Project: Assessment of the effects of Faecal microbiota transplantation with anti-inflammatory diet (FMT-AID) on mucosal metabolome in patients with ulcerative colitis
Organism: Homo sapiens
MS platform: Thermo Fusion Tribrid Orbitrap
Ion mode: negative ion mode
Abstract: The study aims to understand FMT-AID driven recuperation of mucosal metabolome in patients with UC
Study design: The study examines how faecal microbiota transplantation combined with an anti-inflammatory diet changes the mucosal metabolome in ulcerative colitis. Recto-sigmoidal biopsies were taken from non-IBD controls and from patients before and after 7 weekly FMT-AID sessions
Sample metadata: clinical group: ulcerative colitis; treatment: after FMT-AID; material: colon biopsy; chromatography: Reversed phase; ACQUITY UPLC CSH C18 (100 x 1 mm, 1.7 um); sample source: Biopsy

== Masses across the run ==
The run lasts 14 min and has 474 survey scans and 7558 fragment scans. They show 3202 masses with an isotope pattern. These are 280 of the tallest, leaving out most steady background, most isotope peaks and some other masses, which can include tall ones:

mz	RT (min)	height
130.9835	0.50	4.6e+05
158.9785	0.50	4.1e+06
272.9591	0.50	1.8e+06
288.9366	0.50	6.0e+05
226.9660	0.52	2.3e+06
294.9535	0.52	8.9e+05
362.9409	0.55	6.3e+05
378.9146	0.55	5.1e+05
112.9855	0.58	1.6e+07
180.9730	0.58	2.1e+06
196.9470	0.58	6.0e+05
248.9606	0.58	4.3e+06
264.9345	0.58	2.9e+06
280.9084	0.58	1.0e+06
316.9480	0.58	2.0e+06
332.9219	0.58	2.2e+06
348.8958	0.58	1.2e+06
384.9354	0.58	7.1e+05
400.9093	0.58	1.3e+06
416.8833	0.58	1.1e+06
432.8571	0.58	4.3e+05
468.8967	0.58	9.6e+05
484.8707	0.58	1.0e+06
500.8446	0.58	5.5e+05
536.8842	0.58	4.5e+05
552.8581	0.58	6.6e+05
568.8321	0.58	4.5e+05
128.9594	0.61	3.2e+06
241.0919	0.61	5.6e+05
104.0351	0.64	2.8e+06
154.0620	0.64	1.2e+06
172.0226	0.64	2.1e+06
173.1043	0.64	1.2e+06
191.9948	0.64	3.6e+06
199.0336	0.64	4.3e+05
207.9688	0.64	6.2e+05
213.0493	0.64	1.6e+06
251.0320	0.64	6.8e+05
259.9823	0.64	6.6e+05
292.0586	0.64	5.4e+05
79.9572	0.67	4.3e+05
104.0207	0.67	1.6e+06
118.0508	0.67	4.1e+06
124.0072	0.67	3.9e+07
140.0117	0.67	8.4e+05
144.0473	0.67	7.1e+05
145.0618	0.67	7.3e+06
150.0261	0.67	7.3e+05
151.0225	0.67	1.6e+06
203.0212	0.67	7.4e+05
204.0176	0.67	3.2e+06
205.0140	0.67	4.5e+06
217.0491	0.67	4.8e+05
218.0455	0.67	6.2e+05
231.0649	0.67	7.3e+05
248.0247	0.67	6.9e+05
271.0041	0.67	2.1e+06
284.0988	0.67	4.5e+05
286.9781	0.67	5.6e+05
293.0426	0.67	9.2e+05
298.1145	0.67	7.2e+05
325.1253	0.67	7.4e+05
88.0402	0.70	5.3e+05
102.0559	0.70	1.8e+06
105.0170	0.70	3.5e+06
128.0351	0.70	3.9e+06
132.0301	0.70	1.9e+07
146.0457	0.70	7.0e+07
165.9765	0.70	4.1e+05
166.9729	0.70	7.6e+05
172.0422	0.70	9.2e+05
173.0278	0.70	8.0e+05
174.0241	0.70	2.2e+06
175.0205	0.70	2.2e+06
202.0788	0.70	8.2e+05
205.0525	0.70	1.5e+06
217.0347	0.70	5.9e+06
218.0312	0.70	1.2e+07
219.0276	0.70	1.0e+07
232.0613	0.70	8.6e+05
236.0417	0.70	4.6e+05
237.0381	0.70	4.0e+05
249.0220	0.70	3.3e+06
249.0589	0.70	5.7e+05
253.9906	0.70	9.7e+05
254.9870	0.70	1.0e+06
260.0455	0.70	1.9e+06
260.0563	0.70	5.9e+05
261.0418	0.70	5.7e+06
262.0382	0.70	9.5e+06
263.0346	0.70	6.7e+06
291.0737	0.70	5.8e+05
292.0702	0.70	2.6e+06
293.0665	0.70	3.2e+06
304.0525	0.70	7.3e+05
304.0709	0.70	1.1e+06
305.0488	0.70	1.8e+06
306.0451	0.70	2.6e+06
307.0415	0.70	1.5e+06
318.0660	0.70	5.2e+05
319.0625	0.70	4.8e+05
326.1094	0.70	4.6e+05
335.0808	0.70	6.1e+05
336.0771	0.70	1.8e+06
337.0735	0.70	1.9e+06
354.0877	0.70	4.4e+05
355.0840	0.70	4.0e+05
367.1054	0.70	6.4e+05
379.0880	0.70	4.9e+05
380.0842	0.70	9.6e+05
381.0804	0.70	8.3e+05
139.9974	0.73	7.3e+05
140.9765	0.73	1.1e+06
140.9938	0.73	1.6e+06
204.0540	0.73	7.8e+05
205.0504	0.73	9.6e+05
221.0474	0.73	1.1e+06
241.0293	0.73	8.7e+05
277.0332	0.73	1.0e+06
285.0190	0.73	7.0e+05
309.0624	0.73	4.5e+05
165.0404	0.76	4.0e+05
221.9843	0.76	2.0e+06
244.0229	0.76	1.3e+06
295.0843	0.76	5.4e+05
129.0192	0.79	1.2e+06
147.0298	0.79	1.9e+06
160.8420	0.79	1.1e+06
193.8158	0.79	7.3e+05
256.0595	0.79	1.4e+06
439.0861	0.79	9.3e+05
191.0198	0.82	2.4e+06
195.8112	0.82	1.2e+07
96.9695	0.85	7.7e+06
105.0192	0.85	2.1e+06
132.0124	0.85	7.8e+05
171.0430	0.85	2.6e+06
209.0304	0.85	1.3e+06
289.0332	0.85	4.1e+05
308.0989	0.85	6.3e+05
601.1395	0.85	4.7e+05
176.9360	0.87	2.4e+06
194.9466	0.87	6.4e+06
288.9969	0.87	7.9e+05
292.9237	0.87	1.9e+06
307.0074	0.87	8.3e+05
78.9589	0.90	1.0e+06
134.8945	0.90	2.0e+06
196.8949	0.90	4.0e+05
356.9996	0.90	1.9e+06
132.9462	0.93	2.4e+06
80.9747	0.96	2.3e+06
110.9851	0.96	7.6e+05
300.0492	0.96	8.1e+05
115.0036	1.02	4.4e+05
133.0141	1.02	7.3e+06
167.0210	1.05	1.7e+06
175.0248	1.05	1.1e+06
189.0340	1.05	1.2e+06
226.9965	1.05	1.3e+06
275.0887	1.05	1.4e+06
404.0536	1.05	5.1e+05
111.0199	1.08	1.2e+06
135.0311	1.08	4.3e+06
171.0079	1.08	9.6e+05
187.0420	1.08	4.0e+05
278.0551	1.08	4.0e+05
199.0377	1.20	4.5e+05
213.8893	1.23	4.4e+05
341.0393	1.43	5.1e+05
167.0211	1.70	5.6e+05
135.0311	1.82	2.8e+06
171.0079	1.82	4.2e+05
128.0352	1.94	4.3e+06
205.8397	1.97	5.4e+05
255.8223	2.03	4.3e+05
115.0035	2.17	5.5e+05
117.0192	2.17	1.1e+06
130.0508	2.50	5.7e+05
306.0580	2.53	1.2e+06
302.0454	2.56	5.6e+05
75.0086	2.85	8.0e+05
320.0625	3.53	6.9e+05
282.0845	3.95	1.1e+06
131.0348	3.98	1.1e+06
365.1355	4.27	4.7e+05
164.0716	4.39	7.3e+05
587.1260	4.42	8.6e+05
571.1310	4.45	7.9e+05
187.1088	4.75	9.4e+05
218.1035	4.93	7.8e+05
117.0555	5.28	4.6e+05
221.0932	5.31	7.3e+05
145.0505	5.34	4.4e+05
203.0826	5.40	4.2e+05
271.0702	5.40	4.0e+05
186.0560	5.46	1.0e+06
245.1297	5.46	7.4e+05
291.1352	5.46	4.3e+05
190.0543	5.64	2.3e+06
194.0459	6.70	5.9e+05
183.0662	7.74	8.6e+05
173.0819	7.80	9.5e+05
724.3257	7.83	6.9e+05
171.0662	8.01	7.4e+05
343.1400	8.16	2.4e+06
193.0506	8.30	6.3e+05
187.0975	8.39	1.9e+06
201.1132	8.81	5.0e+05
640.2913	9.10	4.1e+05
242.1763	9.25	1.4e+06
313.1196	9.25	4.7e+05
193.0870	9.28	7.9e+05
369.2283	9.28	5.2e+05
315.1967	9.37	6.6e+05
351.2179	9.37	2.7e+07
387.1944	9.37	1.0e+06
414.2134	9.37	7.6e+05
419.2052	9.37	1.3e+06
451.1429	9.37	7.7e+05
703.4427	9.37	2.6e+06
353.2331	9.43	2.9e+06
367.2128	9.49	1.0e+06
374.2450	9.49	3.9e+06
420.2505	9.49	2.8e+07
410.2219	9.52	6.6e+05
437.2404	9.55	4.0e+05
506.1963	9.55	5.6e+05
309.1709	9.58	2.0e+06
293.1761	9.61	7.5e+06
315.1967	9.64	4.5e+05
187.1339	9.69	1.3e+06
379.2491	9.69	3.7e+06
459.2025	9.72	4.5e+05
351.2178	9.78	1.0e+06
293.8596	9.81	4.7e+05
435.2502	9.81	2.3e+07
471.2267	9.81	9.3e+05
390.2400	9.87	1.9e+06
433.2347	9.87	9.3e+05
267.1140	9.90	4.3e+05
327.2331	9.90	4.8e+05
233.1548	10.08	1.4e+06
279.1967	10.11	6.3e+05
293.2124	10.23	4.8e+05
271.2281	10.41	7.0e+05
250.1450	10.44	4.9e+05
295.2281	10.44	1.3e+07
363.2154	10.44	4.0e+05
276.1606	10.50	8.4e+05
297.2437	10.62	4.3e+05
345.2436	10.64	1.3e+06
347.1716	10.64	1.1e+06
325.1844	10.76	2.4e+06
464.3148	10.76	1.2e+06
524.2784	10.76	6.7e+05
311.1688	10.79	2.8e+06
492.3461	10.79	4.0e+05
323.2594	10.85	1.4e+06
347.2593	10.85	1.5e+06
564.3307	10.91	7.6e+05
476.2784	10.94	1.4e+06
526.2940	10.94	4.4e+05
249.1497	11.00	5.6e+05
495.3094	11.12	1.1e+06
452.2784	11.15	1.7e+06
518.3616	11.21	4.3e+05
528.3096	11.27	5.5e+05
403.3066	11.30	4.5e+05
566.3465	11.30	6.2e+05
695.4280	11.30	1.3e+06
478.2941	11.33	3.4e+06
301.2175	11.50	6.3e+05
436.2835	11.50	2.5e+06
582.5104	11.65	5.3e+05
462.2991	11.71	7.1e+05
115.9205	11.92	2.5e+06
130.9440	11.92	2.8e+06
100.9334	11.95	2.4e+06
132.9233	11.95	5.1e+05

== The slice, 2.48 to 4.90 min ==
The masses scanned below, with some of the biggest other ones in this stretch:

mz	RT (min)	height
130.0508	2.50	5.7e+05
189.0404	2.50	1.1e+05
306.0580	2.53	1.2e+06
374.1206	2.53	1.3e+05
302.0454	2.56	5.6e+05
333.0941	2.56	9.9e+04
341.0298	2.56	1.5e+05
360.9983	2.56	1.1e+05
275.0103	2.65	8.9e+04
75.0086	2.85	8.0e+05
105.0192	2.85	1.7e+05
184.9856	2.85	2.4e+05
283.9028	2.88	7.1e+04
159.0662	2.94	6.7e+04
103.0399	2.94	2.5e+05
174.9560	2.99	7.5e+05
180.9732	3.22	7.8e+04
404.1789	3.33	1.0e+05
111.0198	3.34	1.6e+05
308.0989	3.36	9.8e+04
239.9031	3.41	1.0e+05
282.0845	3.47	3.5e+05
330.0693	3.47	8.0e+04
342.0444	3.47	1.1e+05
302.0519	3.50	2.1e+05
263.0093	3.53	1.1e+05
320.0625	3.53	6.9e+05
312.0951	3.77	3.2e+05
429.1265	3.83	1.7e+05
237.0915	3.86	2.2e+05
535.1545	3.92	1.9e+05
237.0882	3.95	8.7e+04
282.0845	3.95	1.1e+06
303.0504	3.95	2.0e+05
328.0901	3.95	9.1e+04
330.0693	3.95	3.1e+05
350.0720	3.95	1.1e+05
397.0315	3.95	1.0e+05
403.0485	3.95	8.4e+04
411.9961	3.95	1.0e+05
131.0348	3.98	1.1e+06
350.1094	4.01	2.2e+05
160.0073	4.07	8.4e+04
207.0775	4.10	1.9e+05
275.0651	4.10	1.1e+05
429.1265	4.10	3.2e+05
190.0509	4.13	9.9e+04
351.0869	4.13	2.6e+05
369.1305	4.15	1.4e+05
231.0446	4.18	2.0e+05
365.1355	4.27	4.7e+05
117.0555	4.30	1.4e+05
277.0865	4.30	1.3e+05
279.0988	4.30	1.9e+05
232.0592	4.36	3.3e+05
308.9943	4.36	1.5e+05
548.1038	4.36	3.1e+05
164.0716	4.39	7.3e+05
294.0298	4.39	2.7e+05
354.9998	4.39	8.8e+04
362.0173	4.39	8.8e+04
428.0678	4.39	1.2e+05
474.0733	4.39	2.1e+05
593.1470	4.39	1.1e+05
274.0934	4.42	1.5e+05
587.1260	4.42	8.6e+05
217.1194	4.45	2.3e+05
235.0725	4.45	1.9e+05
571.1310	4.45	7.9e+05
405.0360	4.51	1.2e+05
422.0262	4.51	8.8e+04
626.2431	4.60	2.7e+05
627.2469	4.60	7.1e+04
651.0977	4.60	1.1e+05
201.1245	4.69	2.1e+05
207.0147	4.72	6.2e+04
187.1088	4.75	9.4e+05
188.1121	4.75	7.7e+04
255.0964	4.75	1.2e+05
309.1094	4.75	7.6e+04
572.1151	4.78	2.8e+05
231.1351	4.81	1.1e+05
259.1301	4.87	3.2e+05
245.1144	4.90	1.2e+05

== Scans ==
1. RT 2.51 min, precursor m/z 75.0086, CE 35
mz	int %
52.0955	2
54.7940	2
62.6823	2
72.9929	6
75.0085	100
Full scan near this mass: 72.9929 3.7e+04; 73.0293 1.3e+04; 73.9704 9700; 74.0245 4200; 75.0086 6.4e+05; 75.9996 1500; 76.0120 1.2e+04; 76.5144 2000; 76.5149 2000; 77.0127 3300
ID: The ion is C2H3O3-. A better scan would help confirm this.

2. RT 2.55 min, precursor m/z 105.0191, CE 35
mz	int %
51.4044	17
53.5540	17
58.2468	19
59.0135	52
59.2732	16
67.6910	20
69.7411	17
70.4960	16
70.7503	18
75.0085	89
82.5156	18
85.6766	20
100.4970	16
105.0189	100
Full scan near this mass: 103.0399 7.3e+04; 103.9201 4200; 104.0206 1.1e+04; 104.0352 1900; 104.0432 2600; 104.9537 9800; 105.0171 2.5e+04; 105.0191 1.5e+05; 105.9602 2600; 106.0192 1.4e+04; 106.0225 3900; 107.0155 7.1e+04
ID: The ion is C3H5O4-.

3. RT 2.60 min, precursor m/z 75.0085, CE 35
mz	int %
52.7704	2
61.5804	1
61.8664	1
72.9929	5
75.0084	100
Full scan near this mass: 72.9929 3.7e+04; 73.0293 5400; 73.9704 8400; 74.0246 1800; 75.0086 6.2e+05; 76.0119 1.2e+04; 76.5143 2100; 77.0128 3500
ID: The ion is C2H3O3-. A better scan would help confirm this.

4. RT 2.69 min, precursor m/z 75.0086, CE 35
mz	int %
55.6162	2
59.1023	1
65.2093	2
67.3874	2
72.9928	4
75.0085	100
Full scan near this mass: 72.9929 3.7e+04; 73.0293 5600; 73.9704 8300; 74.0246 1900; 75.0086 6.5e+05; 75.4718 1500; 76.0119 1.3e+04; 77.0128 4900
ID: The ion is C2H3O3-. A better scan would help confirm this.

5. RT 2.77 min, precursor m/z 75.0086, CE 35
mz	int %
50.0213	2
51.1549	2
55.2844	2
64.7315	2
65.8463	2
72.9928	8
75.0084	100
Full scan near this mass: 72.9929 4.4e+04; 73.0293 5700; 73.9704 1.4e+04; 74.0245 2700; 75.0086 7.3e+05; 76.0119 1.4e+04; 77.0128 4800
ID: The ion is C2H3O3-. May be an in-source fragment.

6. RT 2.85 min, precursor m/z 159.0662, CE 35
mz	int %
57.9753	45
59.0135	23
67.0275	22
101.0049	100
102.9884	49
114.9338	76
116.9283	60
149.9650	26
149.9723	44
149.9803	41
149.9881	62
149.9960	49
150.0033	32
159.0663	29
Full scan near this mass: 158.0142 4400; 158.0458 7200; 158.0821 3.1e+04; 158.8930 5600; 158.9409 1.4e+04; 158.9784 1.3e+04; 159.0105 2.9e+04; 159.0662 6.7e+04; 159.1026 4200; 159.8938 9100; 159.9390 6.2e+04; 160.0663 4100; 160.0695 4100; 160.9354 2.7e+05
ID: Ion formula probably C7H11O4-. A better scan would help confirm this. Some main peaks are unassigned, so the spectrum may be mixed. The spectrum may be mixed.

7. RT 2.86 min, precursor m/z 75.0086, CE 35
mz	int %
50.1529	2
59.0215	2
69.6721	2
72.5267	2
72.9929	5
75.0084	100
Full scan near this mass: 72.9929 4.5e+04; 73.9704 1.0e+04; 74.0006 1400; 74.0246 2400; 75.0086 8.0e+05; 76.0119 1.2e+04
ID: The ion is C2H3O3-. A better scan would help confirm this.

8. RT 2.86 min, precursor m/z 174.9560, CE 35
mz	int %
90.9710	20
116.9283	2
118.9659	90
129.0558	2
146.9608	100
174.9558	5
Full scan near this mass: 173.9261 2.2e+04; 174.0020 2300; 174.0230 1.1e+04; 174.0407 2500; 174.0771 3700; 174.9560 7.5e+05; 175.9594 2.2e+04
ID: Probably not a sample metabolite as such: calcium adduct ion, CaC3H3O6-. Confidence 0.89.

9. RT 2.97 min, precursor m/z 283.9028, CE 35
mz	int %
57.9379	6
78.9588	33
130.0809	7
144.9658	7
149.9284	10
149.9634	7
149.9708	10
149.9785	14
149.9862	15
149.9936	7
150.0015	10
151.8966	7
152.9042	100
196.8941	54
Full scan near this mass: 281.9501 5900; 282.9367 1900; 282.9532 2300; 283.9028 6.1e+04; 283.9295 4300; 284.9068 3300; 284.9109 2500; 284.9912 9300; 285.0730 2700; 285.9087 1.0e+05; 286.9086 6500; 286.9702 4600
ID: Reads as inorganic or metal-containing ion. Confidence 0.80.

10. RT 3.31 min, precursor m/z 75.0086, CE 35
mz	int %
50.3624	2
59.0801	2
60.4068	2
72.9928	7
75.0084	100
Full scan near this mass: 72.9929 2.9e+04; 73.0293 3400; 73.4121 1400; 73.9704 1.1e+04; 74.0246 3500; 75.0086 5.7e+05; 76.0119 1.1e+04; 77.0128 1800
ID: The ion is C2H3O3-. A better scan would help confirm this.

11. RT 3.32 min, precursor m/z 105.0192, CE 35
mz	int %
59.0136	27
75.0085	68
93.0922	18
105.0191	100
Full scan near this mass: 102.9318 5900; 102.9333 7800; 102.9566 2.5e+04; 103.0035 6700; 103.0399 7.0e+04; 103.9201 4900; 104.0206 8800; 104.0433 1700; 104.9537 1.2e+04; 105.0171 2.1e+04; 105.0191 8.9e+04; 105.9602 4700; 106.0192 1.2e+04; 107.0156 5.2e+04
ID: Ion formula probably C3H5O4-. Confidence 0.71.
Peak formulas, by exact mass:
59.0136 = C2H3O2- loss of CH2O2
75.0085 = C2H3O3- loss of CH2O
105.0191 = C3H5O4- precursor

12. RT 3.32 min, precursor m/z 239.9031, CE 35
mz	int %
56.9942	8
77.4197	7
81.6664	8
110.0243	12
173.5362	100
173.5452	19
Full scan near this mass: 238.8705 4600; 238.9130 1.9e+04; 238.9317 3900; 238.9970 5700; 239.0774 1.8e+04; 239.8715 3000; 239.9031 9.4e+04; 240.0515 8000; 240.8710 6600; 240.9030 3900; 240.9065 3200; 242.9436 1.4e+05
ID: Reads as inorganic or metal-containing ion. A better scan would help confirm this. Confidence 0.78.

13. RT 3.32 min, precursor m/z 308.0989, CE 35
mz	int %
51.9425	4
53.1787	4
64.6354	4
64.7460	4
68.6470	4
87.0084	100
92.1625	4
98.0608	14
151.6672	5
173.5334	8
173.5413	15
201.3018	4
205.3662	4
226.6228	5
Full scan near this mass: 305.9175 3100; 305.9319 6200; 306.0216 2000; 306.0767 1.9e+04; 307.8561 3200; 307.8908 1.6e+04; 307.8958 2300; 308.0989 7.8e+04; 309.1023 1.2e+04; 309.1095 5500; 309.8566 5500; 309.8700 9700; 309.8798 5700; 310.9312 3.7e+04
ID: [M-H]- of C11H19NO9; probably N-acetylneuraminate, CC(=O)NC1C(O)CC(O)(C(=O)O)OC1C(O)C(O)CO or a near isomer. Confidence 0.78. Likely class: Organooxygen compounds.
Peak formulas, by exact mass:
87.0084 = C3H3O3-
98.0608 = C5H8NO-
Candidates for C11H19NO9 [M-H]-, with the chance of each:
N-acetylneuraminate, CC(=O)NC1C(O)CC(O)(C(=O)O)OC1C(O)C(O)CO, p=8%
Aceneuramic acid, CC(=O)NC(C(O)CC(=O)C(=O)O)C(O)C(O)C(O)CO, p=8%
not listed, p=84%

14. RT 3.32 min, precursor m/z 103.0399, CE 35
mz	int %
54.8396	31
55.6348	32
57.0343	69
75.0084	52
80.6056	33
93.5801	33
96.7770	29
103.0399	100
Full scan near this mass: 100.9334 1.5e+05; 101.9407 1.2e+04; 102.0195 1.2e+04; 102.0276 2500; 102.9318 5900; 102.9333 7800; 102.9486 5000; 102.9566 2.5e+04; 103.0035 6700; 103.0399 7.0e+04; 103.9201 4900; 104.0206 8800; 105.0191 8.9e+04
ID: The ion is C4H7O3-. A better scan would help confirm this.

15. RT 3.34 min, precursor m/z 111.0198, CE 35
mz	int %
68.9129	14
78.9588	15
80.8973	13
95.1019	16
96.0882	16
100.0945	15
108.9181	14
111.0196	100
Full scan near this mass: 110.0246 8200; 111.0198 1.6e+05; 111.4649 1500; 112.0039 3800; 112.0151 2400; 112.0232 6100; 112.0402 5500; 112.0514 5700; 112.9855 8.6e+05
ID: Ion formula probably C4H3N2O2-. A better scan would help confirm this. Some main peaks are unassigned, so the spectrum may be mixed.

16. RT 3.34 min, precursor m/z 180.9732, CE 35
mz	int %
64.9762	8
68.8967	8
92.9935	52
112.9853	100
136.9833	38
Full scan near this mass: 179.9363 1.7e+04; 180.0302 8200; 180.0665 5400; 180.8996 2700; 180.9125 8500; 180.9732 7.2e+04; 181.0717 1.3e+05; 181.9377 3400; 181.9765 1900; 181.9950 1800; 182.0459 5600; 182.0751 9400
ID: [M-H+HCOONa]- of C2HF3O2, probably Trifluoroacetic acid, O=C(O)C(F)(F)F. Another ion of the same compound would help confirm this. Confidence 0.70. The spectrum may be mixed.
Peak formulas, by exact mass:
112.9853 = C2F3O2- loss of CHNaO2
136.9833 = C2HF3NaO2- loss of CO2

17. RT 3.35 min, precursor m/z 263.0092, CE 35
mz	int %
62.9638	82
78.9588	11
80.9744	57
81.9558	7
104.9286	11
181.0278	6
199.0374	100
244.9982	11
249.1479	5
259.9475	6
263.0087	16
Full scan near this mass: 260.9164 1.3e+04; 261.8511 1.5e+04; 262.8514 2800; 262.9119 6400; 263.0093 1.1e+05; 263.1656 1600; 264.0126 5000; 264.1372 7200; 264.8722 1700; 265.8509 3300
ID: Ion formula probably C5H13O8P2-. Confidence 0.89.
Peak formulas, by exact mass:
78.9588 = O3P-
80.9744 = H2O3P-
244.9982 = C5H11O7P2- loss of H2O
263.0087 = C5H13O8P2- precursor

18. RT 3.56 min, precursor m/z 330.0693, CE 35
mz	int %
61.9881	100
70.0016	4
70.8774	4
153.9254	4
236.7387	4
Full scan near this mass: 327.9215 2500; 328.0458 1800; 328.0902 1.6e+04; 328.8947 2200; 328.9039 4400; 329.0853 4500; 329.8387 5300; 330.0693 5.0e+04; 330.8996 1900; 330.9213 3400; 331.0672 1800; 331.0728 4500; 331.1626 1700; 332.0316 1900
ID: No formula scored well. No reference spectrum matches.

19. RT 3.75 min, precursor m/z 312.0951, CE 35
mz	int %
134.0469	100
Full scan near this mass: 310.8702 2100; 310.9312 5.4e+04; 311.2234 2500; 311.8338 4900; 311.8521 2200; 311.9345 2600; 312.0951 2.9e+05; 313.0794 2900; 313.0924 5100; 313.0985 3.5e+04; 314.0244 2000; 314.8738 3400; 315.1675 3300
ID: The ion is C11H14N5O6-. Confidence 1.00.
Peak formulas, by exact mass:
134.0469 = C5H4N5-

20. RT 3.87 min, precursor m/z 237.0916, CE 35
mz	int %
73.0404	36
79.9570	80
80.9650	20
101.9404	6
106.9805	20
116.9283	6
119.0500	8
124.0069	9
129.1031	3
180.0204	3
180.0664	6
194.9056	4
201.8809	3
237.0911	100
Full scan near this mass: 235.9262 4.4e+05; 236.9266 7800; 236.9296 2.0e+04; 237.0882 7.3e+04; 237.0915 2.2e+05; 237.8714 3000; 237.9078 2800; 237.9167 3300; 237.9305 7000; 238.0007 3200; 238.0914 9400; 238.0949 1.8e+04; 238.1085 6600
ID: Likely formula C8H18N2O4S ([M-H]-, ion C8H17N2O4S-). Confidence 0.99. Likely class: Carboxylic acids and derivatives.
Peak formulas, by exact mass:
73.0404 = C2H5N2O-
80.9650 = HO3S-
106.9805 = C2H3O3S-
119.0500 = C8H7O-
124.0069 = C2H6NO3S-
237.0911 = C8H17N2O4S- precursor

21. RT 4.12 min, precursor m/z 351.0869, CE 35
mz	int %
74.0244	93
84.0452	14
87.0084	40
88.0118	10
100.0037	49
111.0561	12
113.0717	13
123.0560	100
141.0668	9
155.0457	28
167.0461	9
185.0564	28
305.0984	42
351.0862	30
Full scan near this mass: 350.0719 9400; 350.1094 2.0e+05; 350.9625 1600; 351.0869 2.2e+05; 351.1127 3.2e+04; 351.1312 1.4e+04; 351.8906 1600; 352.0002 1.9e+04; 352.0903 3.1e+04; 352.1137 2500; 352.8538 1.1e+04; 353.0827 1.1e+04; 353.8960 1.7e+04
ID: Formula candidates: C12H19N2O8S- 0.86. Top candidate: [M-H]- of C12H20N2O8S. If C12H19N2O8S-: fragments: 305.0984 C11H17N2O8-, 185.0564 C7H9N2O4-, 167.0461 C7H7N2O3-, 155.0457 C6H7N2O3-, 141.0668 C6H9N2O2-, 123.0560 C6H7N2O-, 113.0717 C5H9N2O-, 111.0561 C5H7N2O-, 100.0037 C3H2NO3-, 87.0084 C3H3O3-, 84.0452 C4H6NO-, 74.0244 C2H4NO2-. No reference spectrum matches.

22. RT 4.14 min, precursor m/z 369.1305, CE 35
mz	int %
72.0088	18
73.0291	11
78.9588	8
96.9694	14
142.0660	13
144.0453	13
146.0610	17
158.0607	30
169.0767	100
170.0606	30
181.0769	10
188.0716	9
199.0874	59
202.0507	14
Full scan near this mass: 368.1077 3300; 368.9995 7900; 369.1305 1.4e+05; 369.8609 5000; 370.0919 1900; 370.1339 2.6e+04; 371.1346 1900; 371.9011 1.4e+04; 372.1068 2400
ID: Formula C16H22N2O8 ([M-H]-), rings plus double bonds: 7. No structure assigned.
Peak formulas, by exact mass:
72.0088 = C2H2NO2-
73.0291 = C3H5O2-
142.0660 = C10H8N-
144.0453 = C9H6NO-
146.0610 = C9H8NO-
158.0607 = C10H8NO-
169.0767 = C11H9N2-
170.0606 = C11H8NO-
181.0769 = C12H9N2-
188.0716 = C11H10NO2-
199.0874 = C12H11N2O-
202.0507 = C11H8NO3-

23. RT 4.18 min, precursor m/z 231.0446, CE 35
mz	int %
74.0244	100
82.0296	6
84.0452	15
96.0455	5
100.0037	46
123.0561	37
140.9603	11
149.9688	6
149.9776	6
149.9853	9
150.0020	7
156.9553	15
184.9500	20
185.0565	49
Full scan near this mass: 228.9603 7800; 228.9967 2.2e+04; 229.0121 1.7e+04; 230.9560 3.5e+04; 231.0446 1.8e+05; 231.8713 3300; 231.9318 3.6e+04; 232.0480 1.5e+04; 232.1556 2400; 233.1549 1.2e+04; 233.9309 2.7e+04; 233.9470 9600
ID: Likely formula C8H12N2O4S ([M-H]-, ion C8H11N2O4S-). Confidence 0.93. Likely class: Carboxylic acids and derivatives.
Peak formulas, by exact mass:
74.0244 = C2H4NO2-
82.0296 = C4H4NO-
84.0452 = C4H6NO-
96.0455 = C5H6NO-
100.0037 = C3H2NO3-
123.0561 = C6H7N2O-
150.0020 = C7H4NOS-
185.0565 = C7H9N2O4- loss of CH2S
Candidates for C8H12N2O4S [M-H]-, with the chance of each:
2-[(3-acetyl-1,3-thiazolidine-4-carbonyl)amino]acetic acid, CC(=O)N1CSCC1C(=O)NCC(=O)O, p=47%
O=C(O)CNC(=O)CC(=O)C1CSCN1 (in silico), p=5%
not listed, p=48%

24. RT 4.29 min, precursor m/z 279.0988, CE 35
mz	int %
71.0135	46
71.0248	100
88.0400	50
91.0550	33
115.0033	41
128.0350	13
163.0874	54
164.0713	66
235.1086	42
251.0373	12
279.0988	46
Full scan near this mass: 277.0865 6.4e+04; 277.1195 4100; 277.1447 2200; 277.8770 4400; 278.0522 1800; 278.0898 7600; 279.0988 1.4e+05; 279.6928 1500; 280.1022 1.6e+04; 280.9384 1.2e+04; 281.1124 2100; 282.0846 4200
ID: The ion is C13H15N2O5-. Confidence 1.00. Likely class: Carboxylic acids and derivatives.
Peak formulas, by exact mass:
71.0135 = C3H3O2-
71.0248 = C2H3N2O-
88.0400 = C3H6NO2-
91.0550 = C7H7-
115.0033 = C4H3O4-
128.0350 = C5H6NO3-
163.0874 = C9H11N2O-
164.0713 = C9H10NO2-
235.1086 = C12H15N2O3- loss of CO2
279.0988 = C13H15N2O5- precursor

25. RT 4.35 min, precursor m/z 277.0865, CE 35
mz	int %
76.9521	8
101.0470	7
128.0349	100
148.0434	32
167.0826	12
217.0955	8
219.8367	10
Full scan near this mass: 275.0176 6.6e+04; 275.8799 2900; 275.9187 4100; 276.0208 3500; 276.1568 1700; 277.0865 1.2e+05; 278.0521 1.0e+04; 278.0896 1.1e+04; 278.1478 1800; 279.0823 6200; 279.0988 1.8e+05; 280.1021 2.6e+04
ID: The ion is C10H17N2O5S-. Confidence 1.00. Likely class: Carboxylic acids and derivatives.
Peak formulas, by exact mass:
128.0349 = C5H6NO3-
148.0434 = C5H10NO2S-
167.0826 = C8H11N2O2-

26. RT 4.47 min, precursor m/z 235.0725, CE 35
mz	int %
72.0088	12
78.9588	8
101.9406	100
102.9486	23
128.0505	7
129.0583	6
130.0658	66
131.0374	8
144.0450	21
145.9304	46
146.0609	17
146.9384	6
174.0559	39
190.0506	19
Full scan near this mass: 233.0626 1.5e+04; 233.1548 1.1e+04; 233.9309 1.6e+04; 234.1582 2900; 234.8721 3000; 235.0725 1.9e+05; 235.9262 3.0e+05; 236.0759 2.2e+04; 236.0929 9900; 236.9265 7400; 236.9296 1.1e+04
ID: The ion is C11H11N2O4-. Confidence 0.99. Likely class: Carboxylic acids and derivatives.
Peak formulas, by exact mass:
72.0088 = C2H2NO2-
128.0505 = C9H6N-
130.0658 = C9H8N-
144.0450 = C9H6NO- loss of C2H5NO3
146.0609 = C9H8NO- loss of C2H3NO3
174.0559 = C10H8NO2- loss of CH3NO2
190.0506 = C10H8NO3- loss of CH3NO

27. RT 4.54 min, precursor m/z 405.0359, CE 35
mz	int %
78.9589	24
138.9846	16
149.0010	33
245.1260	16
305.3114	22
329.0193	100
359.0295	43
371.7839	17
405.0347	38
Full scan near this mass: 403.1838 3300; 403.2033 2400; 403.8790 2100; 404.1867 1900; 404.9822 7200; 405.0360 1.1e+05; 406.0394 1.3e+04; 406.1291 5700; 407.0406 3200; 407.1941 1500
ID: Formula only (level 4): ion C11H19O12P2-; adduct uncertain.
Peak formulas, by exact mass:
78.9589 = O3P-
149.0010 = C4H6O4P-
329.0193 = C9H15O9P2- loss of C2H4O3
359.0295 = C10H17O10P2- loss of CH2O2
405.0347 = C11H19O12P2- precursor

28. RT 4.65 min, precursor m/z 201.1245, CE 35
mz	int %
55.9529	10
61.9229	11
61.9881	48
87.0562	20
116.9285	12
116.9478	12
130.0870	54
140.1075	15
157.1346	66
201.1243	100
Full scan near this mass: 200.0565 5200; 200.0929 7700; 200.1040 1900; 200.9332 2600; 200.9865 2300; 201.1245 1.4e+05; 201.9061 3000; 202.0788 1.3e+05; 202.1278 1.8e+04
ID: The ion is C9H17N2O3-. Confidence 1.00. Likely class: Carboxylic acids and derivatives.
Peak formulas, by exact mass:
87.0562 = C3H7N2O-
130.0870 = C6H12NO2- loss of C3H5NO
140.1075 = C8H14NO- loss of CH3NO2
157.1346 = C8H17N2O- loss of CO2
201.1243 = C9H17N2O3- precursor

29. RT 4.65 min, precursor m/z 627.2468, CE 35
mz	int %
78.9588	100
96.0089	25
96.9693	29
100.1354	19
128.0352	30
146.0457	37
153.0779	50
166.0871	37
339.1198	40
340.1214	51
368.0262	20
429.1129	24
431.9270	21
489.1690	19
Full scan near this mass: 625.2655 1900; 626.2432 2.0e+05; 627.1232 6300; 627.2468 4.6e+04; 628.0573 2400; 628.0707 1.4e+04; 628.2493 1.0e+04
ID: No formula scored well. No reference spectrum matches.

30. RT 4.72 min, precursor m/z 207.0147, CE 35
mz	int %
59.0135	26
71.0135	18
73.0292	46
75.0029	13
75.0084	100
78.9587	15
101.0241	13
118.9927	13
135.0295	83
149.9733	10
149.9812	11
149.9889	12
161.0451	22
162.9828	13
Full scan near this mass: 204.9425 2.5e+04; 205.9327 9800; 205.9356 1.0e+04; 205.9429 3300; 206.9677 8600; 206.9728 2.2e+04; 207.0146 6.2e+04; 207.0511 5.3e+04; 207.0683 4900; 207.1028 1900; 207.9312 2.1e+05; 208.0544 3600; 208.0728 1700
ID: Likely formula C6H8O8 ([M-H]-, ion C6H7O8-). The call may need more than this one scan. Confidence 0.70. The spectrum may be mixed.
Peak formulas, by exact mass:
59.0135 = C2H3O2-
71.0135 = C3H3O2-
73.0292 = C3H5O2-
75.0084 = C2H3O3-
101.0241 = C4H5O3-
135.0295 = C4H7O5- loss of C2O3
Candidates for C6H8O8 [M-H]-, with the chance of each:
3,4-dihydroxy-2-oxalooxybutanoic acid, O=C(O)C(=O)OC(C(=O)O)C(O)CO, p=26%
2,3-dihydroxy-4-oxalooxybutanoic acid, O=C(O)C(=O)OCC(O)C(O)C(=O)O (in silico), p=5%
not listed, p=69%

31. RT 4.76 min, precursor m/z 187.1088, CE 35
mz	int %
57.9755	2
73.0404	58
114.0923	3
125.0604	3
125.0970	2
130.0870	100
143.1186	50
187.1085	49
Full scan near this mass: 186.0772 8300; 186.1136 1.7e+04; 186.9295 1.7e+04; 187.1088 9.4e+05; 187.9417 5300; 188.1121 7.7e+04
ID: Comes out with scan 28, and the two masses fit one molecule, C7H14N2O, as [M+CH3COO]- there and [M+HCOO]- here. So this ion is probably C8H15N2O3-.
Peak formulas, by exact mass:
73.0404 = C2H5N2O-
130.0870 = C6H12NO2- loss of C2H3NO
143.1186 = C7H15N2O- loss of CO2
187.1085 = C8H15N2O3- precursor

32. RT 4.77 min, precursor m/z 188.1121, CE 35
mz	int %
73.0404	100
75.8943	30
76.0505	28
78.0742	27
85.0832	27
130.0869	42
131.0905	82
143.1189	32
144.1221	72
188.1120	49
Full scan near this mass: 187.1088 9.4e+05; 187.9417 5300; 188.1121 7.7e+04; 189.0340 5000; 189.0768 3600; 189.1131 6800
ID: The ion is C8H15N2O3-. The selected precursor is its M+1 isotope peak.

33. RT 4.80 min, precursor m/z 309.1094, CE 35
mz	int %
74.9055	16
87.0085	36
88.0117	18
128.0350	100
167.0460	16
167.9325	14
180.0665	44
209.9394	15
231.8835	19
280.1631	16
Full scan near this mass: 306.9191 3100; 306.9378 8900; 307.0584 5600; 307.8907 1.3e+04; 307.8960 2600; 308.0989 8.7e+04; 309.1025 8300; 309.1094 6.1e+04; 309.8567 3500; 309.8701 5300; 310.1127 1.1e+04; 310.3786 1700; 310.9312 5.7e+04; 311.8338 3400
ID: The ion is C14H17N2O6-. Confidence 0.95. Likely class: Carboxylic acids and derivatives.
Peak formulas, by exact mass:
87.0085 = C3H3O3-
128.0350 = C5H6NO3-
167.0460 = C7H7N2O3-
180.0665 = C9H10NO3-

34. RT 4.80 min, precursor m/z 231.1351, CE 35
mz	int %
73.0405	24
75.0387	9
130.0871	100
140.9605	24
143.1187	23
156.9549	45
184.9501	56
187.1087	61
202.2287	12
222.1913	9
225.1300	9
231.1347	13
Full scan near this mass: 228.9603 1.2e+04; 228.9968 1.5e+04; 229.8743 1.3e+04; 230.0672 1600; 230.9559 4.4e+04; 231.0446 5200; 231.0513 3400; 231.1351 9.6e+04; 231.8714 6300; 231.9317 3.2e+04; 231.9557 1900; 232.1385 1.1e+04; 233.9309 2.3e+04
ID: Likely formula C10H20N2O4 ([M-H]-, ion C10H19N2O4-). Confidence 0.99. Likely class: Carboxylic acids and derivatives.
Peak formulas, by exact mass:
73.0405 = C2H5N2O-
130.0871 = C6H12NO2-
143.1187 = C7H15N2O- loss of C3H4O3
187.1087 = C8H15N2O3- loss of C2H4O
231.1347 = C10H19N2O4- precursor
Candidates for C10H20N2O4 [M-H]-, with the chance of each:
Threonylleucine, CC(C)CC(NC(=O)C(N)C(C)O)C(=O)O, p=18%
Thr-Ile, CCC(C)C(NC(=O)C(N)C(C)O)C(=O)O, p=16%
not listed, p=66%

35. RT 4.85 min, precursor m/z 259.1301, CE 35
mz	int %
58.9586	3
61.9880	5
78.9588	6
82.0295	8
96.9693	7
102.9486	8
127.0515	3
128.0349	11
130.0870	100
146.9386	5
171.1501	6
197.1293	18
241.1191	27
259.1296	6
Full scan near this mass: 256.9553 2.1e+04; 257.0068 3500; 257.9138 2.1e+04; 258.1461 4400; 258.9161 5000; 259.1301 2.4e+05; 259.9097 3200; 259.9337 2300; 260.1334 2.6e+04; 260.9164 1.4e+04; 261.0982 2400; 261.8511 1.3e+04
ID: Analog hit: 2-(3-carboxypropanoylamino)-3-methylpentanoic acid | CCC(C)C(N=C(O)CCC(=O)O)C(=O)O | [M-H]- | delta +29.0265 | +CH3N. (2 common, 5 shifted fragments) Likely C11H20N2O5, observed as [M-H]-. The scaffold is a hypothesis.
Peak formulas, by exact mass:
82.0295 = C4H4NO-
127.0515 = C5H7N2O2-
128.0349 = C5H6NO3-
130.0870 = C6H12NO2-
171.1501 = C9H19N2O- loss of C2O4
197.1293 = C10H17N2O2- loss of CH2O3
241.1191 = C11H17N2O4- loss of H2O
259.1296 = C11H19N2O5- precursor

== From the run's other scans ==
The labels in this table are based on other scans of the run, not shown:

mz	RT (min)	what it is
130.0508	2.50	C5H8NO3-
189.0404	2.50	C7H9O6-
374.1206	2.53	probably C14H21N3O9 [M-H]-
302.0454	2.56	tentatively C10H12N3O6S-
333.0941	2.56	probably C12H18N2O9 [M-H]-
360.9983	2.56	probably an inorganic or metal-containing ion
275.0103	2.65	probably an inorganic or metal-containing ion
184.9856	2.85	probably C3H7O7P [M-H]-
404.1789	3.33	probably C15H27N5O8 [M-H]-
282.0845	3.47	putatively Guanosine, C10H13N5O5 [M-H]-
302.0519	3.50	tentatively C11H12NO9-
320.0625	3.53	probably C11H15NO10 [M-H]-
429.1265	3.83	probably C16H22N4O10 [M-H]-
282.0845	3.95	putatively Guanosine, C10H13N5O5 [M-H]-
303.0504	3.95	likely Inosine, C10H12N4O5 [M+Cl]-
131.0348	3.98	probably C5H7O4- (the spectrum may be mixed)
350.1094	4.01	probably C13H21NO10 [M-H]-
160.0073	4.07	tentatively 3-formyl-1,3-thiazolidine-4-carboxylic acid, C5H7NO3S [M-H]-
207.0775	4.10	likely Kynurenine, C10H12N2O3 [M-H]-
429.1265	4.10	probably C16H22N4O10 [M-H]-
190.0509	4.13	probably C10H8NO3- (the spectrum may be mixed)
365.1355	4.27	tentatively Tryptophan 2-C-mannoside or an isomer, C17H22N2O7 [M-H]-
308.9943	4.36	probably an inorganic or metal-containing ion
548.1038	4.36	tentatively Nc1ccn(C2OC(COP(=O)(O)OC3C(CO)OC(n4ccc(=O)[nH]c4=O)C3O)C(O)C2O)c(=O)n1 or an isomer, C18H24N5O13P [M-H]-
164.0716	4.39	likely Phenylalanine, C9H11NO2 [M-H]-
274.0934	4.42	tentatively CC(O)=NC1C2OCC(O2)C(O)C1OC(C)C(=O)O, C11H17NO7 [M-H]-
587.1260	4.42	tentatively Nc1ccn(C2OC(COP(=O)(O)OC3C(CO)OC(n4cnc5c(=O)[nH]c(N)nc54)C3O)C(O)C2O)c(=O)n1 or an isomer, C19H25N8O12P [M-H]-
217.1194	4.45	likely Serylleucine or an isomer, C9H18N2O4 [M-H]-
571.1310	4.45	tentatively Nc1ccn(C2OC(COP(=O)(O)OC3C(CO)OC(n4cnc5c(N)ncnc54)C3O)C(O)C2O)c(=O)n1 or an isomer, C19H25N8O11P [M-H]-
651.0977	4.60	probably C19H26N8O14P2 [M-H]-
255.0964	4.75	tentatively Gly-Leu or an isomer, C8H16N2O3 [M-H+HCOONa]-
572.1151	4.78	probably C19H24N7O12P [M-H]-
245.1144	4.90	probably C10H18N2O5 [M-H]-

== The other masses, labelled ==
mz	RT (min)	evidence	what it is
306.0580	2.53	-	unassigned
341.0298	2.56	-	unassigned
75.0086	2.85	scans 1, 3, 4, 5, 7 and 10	probably C2H3O3-
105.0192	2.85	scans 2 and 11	probably C3H5O4-
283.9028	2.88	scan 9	probably an inorganic or metal-containing ion
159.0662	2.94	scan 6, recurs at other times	tentatively C7H11O4- (the spectrum may be mixed) (perhaps background, or a peak's tail)
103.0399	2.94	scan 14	probably C4H7O3-
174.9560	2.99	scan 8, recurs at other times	probably a calcium adduct ion (perhaps background, or a peak's tail)
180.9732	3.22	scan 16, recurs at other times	likely Trifluoroacetic acid, C2HF3O2 [M-H+HCOONa]- (the spectrum may be mixed), usually a lab contaminant (perhaps background, or a peak's tail)
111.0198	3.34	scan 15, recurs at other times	tentatively C4H3N2O2- (the spectrum may be mixed) (perhaps background, or a peak's tail)
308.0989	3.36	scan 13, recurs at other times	likely N-acetylneuraminate or an isomer, C11H19NO9 [M-H]- (perhaps background, or a peak's tail)
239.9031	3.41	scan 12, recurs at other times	probably an inorganic or metal-containing ion (perhaps background, or a peak's tail)
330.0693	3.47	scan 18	unassigned
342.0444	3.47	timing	probably [M+Na-2H]- of the molecule that gives 320.0625 (C11H15NO10)
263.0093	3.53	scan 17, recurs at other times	tentatively C5H13O8P2- (perhaps background, or a peak's tail)
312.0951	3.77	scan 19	C11H14N5O6-
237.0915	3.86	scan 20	probably C8H18N2O4S [M-H]-
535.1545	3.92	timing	probably [2M-H]- of the molecule that gives 303.0504 (likely Inosine)
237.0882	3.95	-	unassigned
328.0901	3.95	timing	probably [M+HCOO]- of the molecule that gives 282.0845 (putatively Guanosine)
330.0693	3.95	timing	probably [M+NO3]- of the molecule that gives 303.0504 (likely Inosine)
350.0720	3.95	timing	probably [M-H+HCOONa]- of the molecule that gives 282.0845 (putatively Guanosine)
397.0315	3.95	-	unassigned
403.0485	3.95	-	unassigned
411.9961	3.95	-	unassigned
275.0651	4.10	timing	probably [M-H+HCOONa]- of the molecule that gives 207.0775 (likely Kynurenine)
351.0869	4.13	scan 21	unassigned
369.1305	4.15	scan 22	probably C16H22N2O8 [M-H]-
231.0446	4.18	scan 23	probably C8H12N2O4S [M-H]-
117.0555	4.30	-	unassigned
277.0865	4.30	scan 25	C10H17N2O5S-
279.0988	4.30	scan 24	C13H15N2O5-
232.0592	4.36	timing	probably [M-H+HCOONa]- of the molecule that gives 164.0716 (likely Phenylalanine)
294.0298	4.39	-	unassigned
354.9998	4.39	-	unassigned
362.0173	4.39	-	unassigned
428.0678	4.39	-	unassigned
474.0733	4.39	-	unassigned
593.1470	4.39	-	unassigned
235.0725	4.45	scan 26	C11H11N2O4-
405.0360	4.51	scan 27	C11H19O12P2-
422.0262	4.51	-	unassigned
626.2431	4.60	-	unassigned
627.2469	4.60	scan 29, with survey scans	probably an isotope peak of 626.2431
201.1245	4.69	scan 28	C9H17N2O3-
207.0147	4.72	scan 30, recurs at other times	probably C6H8O8 [M-H]- (the spectrum may be mixed) (perhaps background, or a peak's tail)
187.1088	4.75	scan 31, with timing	probably [M-H]- of the molecule that gives 255.0964 (tentatively Gly-Leu or an isomer)
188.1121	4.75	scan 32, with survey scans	probably an isotope peak of 187.1088
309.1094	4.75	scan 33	C14H17N2O6-
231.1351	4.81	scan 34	probably C10H20N2O4 [M-H]-
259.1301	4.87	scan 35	probably C11H20N2O5 [M-H]-

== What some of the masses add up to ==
- At 3.53 min, 2 masses probably come from one molecule, C11H15NO10: 320.0625 [M-H]- and 342.0444 [M+Na-2H]-.
- At 3.95 min, 3 masses probably come from one molecule, putatively Guanosine (C10H13N5O5): 282.0845 [M-H]-, 328.0901 [M+HCOO]- and 350.0720 [M-H+HCOONa]-.
- At 3.95 min, 3 masses probably come from one molecule, likely Inosine (C10H12N4O5): 303.0504 [M+Cl]-, 330.0693 [M+NO3]- and 535.1545 [2M-H]-.
- At 4.10 min, 2 masses probably come from one molecule, likely Kynurenine (C10H12N2O3): 207.0775 [M-H]- and 275.0651 [M-H+HCOONa]-.
- At 4.39 min, 2 masses probably come from one molecule, likely Phenylalanine (C9H11NO2): 164.0716 [M-H]- and 232.0592 [M-H+HCOONa]-.
- At 4.75 min, 2 masses probably come from one molecule, tentatively Gly-Leu or an isomer (C8H16N2O3): 255.0964 [M-H+HCOONa]- and 187.1088 [M-H]-.